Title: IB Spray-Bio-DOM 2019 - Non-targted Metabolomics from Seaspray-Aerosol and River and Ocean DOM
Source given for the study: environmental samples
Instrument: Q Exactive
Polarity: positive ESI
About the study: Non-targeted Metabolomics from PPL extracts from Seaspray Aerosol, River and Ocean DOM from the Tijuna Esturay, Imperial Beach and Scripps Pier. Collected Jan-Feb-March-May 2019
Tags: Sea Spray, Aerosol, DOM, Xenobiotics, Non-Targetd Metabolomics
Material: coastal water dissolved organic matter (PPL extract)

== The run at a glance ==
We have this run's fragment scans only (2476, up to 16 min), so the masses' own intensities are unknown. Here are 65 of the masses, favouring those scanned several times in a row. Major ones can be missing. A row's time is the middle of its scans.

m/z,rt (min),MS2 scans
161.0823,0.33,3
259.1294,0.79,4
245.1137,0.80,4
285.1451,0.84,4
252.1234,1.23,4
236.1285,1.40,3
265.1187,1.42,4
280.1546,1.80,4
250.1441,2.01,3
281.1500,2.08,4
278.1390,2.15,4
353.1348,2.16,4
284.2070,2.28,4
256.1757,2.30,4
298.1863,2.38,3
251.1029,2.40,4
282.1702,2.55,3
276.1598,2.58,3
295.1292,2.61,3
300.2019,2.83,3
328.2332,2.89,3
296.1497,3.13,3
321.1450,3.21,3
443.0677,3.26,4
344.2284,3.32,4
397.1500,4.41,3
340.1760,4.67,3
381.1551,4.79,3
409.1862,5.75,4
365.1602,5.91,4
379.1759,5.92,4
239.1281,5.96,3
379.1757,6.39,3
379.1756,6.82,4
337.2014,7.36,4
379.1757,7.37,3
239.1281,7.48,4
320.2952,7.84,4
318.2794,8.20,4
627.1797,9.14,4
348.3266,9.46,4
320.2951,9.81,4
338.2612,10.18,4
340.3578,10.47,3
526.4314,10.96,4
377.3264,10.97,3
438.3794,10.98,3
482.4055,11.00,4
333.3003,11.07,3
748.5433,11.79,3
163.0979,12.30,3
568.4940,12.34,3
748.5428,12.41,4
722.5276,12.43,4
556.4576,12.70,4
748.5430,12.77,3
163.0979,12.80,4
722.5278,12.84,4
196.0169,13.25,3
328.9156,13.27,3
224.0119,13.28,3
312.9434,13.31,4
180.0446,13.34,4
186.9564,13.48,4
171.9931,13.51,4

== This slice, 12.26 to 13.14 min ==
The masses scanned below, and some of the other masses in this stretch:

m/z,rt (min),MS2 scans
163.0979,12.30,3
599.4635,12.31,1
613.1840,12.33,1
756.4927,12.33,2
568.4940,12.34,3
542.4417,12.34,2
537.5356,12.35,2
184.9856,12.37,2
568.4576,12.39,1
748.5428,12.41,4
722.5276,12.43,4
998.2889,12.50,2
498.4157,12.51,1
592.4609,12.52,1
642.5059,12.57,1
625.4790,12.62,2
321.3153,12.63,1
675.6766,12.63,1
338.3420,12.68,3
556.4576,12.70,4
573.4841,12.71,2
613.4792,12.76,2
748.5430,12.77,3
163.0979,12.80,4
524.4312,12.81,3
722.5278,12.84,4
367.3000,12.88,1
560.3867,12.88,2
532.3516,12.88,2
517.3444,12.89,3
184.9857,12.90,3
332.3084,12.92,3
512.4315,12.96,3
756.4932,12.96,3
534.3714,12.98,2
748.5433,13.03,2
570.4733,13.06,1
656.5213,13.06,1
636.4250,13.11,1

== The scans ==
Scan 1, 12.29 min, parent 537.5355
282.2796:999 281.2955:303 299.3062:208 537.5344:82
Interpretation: Likely N-[2-(hexadecanoylamino)ethyl]hexadecanamide, CCCCCCCCCCCCCCCC(=O)NCCNC(=O)CCCCCCCCCCCCCCC or a close isomer (C34H68N2O2, [M+H]+).
Peak formulas, by exact mass: m/z 281.2955 C18H37N2+; m/z 282.2796 C18H36NO+; m/z 299.3062 C18H39N2O+; m/z 537.5344 precursor

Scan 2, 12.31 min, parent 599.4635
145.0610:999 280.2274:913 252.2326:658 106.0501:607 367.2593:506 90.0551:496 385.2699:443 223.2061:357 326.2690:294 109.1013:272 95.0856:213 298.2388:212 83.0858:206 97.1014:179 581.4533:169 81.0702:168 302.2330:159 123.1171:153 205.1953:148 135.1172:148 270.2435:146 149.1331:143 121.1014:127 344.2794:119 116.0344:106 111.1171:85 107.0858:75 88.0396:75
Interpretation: [M+H]+ of C33H62N2O7; a weak lead is CCCCCCCCCCCCC(=O)OC(CCCCCCC)CCCCCCC(=O)NCC(=O)NC(CO)C(=O)O or something close to it.
Peak formulas, by exact mass: m/z 81.0702 C6H9+; m/z 83.0858 C6H11+; m/z 88.0396 C3H6NO2+; m/z 90.0551 C3H8NO2+; m/z 95.0856 C7H11+; m/z 97.1014 C7H13+; m/z 106.0501 C3H8NO3+; m/z 107.0858 C8H11+; m/z 109.1013 C8H13+; m/z 111.1171 C8H15+; m/z 116.0344 C4H6NO3+; m/z 121.1014 C9H13+; m/z 123.1171 C9H15+; m/z 135.1172 C10H15+; m/z 145.0610 C5H9N2O3+; m/z 149.1331 C11H17+; m/z 205.1953 C15H25+; m/z 223.2061 C15H27O+; m/z 252.2326 C16H30NO+; m/z 270.2435 C16H32NO2+; m/z 280.2274 C17H30NO2+; m/z 298.2388 C17H32NO3+; m/z 302.2330 C16H32NO4+; m/z 326.2690 C19H36NO3+; m/z 344.2794 C19H38NO4+; m/z 367.2593 C20H35N2O4+; m/z 385.2699 C20H37N2O5+; m/z 581.4533 C33H61N2O6+ loss of H2O
Candidates for C33H62N2O7 [M+H]+, with the chance of each: CCCCCCCCCCCCC(=O)OC(CCCCCCC)CCCCCCC(=O)NCC(=O)NC(CO)C(=O)O: 28%; CC(C)CCCCCCCCCC(=O)OC(CCCCCCCCCC(C)C)CC(=O)NCC(=O)NC(CO)C(=O)O (in silico): 12%; not listed: 60%

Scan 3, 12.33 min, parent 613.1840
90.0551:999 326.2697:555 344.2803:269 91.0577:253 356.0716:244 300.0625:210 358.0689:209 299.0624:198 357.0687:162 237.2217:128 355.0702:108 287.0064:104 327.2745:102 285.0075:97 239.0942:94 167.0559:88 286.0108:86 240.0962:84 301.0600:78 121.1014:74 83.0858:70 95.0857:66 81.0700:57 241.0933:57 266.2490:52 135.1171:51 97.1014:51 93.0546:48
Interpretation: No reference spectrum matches. Formula: undetermined. Small ions: 135.1171 C10H15+, 121.1014 C9H13+, 97.1014 C7H13+, 95.0857 C7H11+, 90.0551 C3H8NO2+, 83.0858 C6H11+, 81.0700 C6H9+.

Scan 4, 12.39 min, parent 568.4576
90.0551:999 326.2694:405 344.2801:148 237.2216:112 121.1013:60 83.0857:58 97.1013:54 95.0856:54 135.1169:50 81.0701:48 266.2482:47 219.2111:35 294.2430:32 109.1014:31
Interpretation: Tentative composition C33H62NO6+.
Peak formulas, by exact mass: m/z 81.0701 C6H9+; m/z 83.0857 C6H11+; m/z 90.0551 C3H8NO2+; m/z 95.0856 C7H11+; m/z 97.1013 C7H13+; m/z 121.1013 C9H13+; m/z 135.1169 C10H15+; m/z 237.2216 C16H29O+; m/z 266.2482 C17H32NO+; m/z 326.2694 C19H36NO3+; m/z 344.2801 C19H38NO4+

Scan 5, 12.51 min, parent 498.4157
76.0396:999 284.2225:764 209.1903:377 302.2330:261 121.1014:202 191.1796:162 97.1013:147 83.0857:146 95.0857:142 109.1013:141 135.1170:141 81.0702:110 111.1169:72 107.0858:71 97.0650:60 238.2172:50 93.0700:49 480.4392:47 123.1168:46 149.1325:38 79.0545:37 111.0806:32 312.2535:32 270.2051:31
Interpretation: The ion is C29H56NO5+.
Peak formulas, by exact mass: m/z 76.0396 C2H6NO2+; m/z 81.0702 C6H9+; m/z 83.0857 C6H11+; m/z 93.0700 C7H9+; m/z 95.0857 C7H11+; m/z 97.0650 C6H9O+; m/z 97.1013 C7H13+; m/z 107.0858 C8H11+; m/z 109.1013 C8H13+; m/z 111.1169 C8H15+; m/z 121.1014 C9H13+; m/z 123.1168 C9H15+; m/z 135.1170 C10H15+; m/z 191.1796 C14H23+; m/z 209.1903 C14H25O+; m/z 238.2172 C15H28NO+; m/z 284.2225 C16H30NO3+; m/z 302.2330 C16H32NO4+

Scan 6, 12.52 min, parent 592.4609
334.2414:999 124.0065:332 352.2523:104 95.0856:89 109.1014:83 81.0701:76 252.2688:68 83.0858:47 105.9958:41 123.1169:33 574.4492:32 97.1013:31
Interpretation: Likely formula C32H65NO6S ([M+H]+, ion C32H66NO6S+). Likely class: Fatty Acyls.
Peak formulas, by exact mass: m/z 81.0701 C6H9+; m/z 83.0858 C6H11+; m/z 95.0856 C7H11+; m/z 105.9958 C2H4NO2S+; m/z 109.1014 C8H13+; m/z 124.0065 C2H6NO3S+; m/z 252.2688 C17H34N+; m/z 334.2414 C17H36NO3S+; m/z 352.2523 C17H38NO4S+
Candidates for C32H65NO6S [M+H]+, with the chance of each: CC(C)CCCCCCCCCCCC(O)C(CS(=O)(=O)O)NC(=O)C(O)CCCCCCCCCCC(C)C: 12%; CCCCCCCCCCCCCCC(O)C(CS(=O)(=O)O)NC(=O)C(O)CCCCCCCCCCCCC: 3%; not listed: 85%

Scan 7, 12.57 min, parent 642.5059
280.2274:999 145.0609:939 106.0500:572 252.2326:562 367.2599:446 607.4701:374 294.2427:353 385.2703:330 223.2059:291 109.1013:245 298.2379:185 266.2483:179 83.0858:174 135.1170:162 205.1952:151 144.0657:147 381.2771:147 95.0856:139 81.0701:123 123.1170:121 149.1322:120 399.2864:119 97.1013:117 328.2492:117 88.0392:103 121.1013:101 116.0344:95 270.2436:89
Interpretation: The ion is C35H68N3O7+. This ion alone may not settle the call.
Peak formulas, by exact mass: m/z 81.0701 C6H9+; m/z 83.0858 C6H11+; m/z 88.0392 C3H6NO2+; m/z 95.0856 C7H11+; m/z 97.1013 C7H13+; m/z 106.0500 C3H8NO3+; m/z 109.1013 C8H13+; m/z 116.0344 C4H6NO3+; m/z 121.1013 C9H13+; m/z 123.1170 C9H15+; m/z 135.1170 C10H15+; m/z 144.0657 C6H10NO3+; m/z 145.0609 C5H9N2O3+; m/z 149.1322 C11H17+; m/z 205.1952 C15H25+; m/z 223.2059 C15H27O+; m/z 252.2326 C16H30NO+; m/z 266.2483 C17H32NO+; m/z 270.2436 C16H32NO2+; m/z 280.2274 C17H30NO2+; m/z 294.2427 C18H32NO2+; m/z 298.2379 C17H32NO3+; m/z 328.2492 C18H34NO4+; m/z 367.2599 C20H35N2O4+; m/z 385.2703 C20H37N2O5+; m/z 399.2864 C21H39N2O5+; m/z 607.4701 C35H63N2O6+ loss of H2O + NH3

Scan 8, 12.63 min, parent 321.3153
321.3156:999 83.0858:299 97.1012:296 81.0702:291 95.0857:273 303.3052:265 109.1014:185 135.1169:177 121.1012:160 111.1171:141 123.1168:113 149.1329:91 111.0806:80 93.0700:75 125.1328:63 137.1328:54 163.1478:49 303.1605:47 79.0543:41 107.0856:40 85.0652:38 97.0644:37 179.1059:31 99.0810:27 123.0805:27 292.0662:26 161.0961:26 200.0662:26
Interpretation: The ion is C22H41O+. May be an in-source fragment.
Peak formulas, by exact mass: m/z 79.0543 C6H7+; m/z 81.0702 C6H9+; m/z 83.0858 C6H11+; m/z 85.0652 C5H9O+; m/z 93.0700 C7H9+; m/z 95.0857 C7H11+; m/z 97.0644 C6H9O+; m/z 97.1012 C7H13+; m/z 99.0810 C6H11O+; m/z 107.0856 C8H11+; m/z 109.1014 C8H13+; m/z 111.0806 C7H11O+; m/z 111.1171 C8H15+; m/z 121.1012 C9H13+; m/z 123.0805 C8H11O+; m/z 123.1168 C9H15+; m/z 125.1328 C9H17+; m/z 135.1169 C10H15+; m/z 137.1328 C10H17+; m/z 149.1329 C11H17+; m/z 163.1478 C12H19+; m/z 303.3052 C22H39+ loss of H2O; m/z 321.3156 precursor

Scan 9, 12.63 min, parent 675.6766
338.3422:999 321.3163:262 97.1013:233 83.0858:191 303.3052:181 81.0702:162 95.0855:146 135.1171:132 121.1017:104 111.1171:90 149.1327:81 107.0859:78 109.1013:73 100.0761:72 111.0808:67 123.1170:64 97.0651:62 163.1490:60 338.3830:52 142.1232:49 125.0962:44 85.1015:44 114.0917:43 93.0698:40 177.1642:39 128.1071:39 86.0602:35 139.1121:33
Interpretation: The ion is C44H87N2O2+. Likely class: Fatty Acyls.
Peak formulas, by exact mass: m/z 81.0702 C6H9+; m/z 83.0858 C6H11+; m/z 85.1015 C6H13+; m/z 95.0855 C7H11+; m/z 97.0651 C6H9O+; m/z 97.1013 C7H13+; m/z 100.0761 C5H10NO+; m/z 107.0859 C8H11+; m/z 109.1013 C8H13+; m/z 111.0808 C7H11O+; m/z 111.1171 C8H15+; m/z 114.0917 C6H12NO+; m/z 121.1017 C9H13+; m/z 123.1170 C9H15+; m/z 125.0962 C8H13O+; m/z 135.1171 C10H15+; m/z 142.1232 C8H16NO+; m/z 149.1327 C11H17+; m/z 163.1490 C12H19+; m/z 303.3052 C22H39+; m/z 321.3163 C22H41O+; m/z 338.3422 C22H44NO+

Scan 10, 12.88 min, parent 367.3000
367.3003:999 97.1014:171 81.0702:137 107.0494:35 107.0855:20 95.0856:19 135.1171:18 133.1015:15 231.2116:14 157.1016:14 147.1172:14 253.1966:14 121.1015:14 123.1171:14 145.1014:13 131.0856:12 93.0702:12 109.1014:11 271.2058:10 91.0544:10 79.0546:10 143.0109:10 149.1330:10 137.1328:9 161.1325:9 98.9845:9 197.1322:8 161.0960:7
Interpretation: The ion is C26H39O+.
Peak formulas, by exact mass: m/z 79.0546 C6H7+; m/z 81.0702 C6H9+; m/z 91.0544 C7H7+; m/z 93.0702 C7H9+; m/z 95.0856 C7H11+; m/z 97.1014 C7H13+; m/z 107.0494 C7H7O+; m/z 107.0855 C8H11+; m/z 109.1014 C8H13+; m/z 121.1015 C9H13+; m/z 123.1171 C9H15+; m/z 131.0856 C10H11+; m/z 133.1015 C10H13+; m/z 135.1171 C10H15+; m/z 137.1328 C10H17+; m/z 145.1014 C11H13+; m/z 147.1172 C11H15+; m/z 149.1330 C11H17+; m/z 157.1016 C12H13+; m/z 161.0960 C11H13O+; m/z 161.1325 C12H17+; m/z 197.1322 C15H17+; m/z 231.2116 C17H27+; m/z 271.2058 C19H27O+ loss of C7H12; m/z 367.3003 precursor

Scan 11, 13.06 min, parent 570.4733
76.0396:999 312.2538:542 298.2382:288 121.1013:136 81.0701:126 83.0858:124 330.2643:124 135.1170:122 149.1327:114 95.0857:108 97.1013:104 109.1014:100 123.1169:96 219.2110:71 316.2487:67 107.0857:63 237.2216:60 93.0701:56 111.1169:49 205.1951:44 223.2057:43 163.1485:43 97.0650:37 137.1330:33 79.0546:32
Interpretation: Tentative composition C33H64NO6+. Likely class: Carboxylic acids and derivatives.
Peak formulas, by exact mass: m/z 76.0396 C2H6NO2+; m/z 81.0701 C6H9+; m/z 83.0858 C6H11+; m/z 93.0701 C7H9+; m/z 95.0857 C7H11+; m/z 97.1013 C7H13+; m/z 107.0857 C8H11+; m/z 109.1014 C8H13+; m/z 111.1169 C8H15+; m/z 121.1013 C9H13+; m/z 123.1169 C9H15+; m/z 135.1170 C10H15+; m/z 149.1327 C11H17+; m/z 163.1485 C12H19+; m/z 205.1951 C15H25+; m/z 219.2110 C16H27+; m/z 223.2057 C15H27O+; m/z 237.2216 C16H29O+; m/z 298.2382 C17H32NO3+; m/z 312.2538 C18H34NO3+; m/z 316.2487 C17H34NO4+; m/z 330.2643 C18H36NO4+

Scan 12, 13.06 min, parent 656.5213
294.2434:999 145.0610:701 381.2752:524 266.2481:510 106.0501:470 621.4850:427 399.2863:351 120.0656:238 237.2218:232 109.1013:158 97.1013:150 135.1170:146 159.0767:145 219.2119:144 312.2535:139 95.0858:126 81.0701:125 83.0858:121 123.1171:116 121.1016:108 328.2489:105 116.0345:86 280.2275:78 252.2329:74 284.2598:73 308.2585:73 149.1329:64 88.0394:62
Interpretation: Likely formula C36H66N2O7 ([M+NH4]+, ion C36H70N3O7+).
Peak formulas, by exact mass: m/z 81.0701 C6H9+; m/z 83.0858 C6H11+; m/z 88.0394 C3H6NO2+; m/z 95.0858 C7H11+; m/z 97.1013 C7H13+; m/z 106.0501 C3H8NO3+; m/z 109.1013 C8H13+; m/z 116.0345 C4H6NO3+; m/z 120.0656 C4H10NO3+; m/z 121.1016 C9H13+; m/z 123.1171 C9H15+; m/z 135.1170 C10H15+; m/z 145.0610 C5H9N2O3+; m/z 149.1329 C11H17+; m/z 159.0767 C6H11N2O3+; m/z 219.2119 C16H27+; m/z 237.2218 C16H29O+; m/z 252.2329 C16H30NO+; m/z 266.2481 C17H32NO+; m/z 280.2275 C17H30NO2+; m/z 284.2598 C17H34NO2+; m/z 294.2434 C18H32NO2+; m/z 308.2585 C19H34NO2+; m/z 312.2535 C18H34NO3+; m/z 328.2489 C18H34NO4+; m/z 381.2752 C21H37N2O4+; m/z 399.2863 C21H39N2O5+; m/z 621.4850 C36H65N2O6+ loss of H2O + NH3
Candidates for C36H66N2O7 [M+NH4]+, with the chance of each: CC(C)CCCCCCCC=CCCC(=O)OC(CCCCCCCCCCC(C)C)CC(=O)NCC(=O)NC(CO)C(=O)O: 8%; CCCCCC=CCCCCCCCC(=O)OC(CCCCCCCC)CCCCCCC(=O)NCC(=O)NC(CO)C(=O)O: 5%; CCCCCC=CCCCCCCCC(=O)OC(CCCCCCC)CCCCCCCC(=O)NCC(=O)NC(CO)C(=O)O (in silico): 3%; not listed: 84%

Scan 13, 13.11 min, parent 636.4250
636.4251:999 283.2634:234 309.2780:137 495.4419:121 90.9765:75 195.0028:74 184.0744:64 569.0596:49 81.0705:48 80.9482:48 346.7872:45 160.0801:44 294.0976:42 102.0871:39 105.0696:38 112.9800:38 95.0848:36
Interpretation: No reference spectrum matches. Formula: undetermined. Small ions: 105.0696 C8H9+, 81.0705 C6H9+.

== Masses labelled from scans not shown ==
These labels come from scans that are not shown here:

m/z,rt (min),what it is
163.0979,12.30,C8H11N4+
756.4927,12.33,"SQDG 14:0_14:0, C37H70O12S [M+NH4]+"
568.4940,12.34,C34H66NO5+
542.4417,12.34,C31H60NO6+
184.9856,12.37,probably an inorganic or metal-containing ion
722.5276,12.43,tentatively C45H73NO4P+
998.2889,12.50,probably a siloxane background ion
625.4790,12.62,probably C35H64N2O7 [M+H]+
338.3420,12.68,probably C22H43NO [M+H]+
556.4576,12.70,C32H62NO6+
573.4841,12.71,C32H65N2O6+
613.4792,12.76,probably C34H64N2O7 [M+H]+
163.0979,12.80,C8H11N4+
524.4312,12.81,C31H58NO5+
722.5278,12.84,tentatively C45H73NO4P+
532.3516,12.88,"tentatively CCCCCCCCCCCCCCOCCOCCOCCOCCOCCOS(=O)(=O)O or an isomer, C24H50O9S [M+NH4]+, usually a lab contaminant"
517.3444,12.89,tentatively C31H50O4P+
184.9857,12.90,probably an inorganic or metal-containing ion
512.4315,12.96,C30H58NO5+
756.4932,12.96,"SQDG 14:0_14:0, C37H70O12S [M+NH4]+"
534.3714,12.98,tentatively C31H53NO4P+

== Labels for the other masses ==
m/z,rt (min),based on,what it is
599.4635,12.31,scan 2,"tentatively CCCCCCCCCCCCC(=O)OC(CCCCCCC)CCCCCCC(=O)NCC(=O)NC(CO)C(=O)O or an isomer, C33H62N2O7 [M+H]+"
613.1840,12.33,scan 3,unassigned
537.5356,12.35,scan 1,"likely N-[2-(hexadecanoylamino)ethyl]hexadecanamide or an isomer, C34H68N2O2 [M+H]+, usually a lab contaminant"
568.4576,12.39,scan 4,tentatively C33H62NO6+
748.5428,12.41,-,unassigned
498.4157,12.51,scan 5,C29H56NO5+
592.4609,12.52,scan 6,probably C32H65NO6S [M+H]+
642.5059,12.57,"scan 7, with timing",probably [M+NH4]+ of the molecule that gives 625.4790 (C35H64N2O7)
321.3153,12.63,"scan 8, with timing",probably [M+H-NH3]+ of the molecule that gives 338.3420 (C22H43NO)
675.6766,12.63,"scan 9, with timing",probably [2M+H]+ of the molecule that gives 338.3420 (C22H43NO)
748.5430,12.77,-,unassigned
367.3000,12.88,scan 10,C26H39O+
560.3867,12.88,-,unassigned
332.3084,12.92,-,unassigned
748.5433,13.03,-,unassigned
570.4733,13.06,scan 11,tentatively C33H64NO6+
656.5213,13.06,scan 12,probably C36H66N2O7 [M+NH4]+
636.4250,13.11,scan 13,unassigned

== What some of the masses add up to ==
- At 12.62 min, 2 masses probably come from one molecule, C35H64N2O7: 625.4790 [M+H]+ and 642.5059 [M+NH4]+.
- At 12.68 min, 3 masses probably come from one molecule, C22H43NO: 338.3420 [M+H]+, 675.6766 [2M+H]+ and 321.3153 [M+H-NH3]+.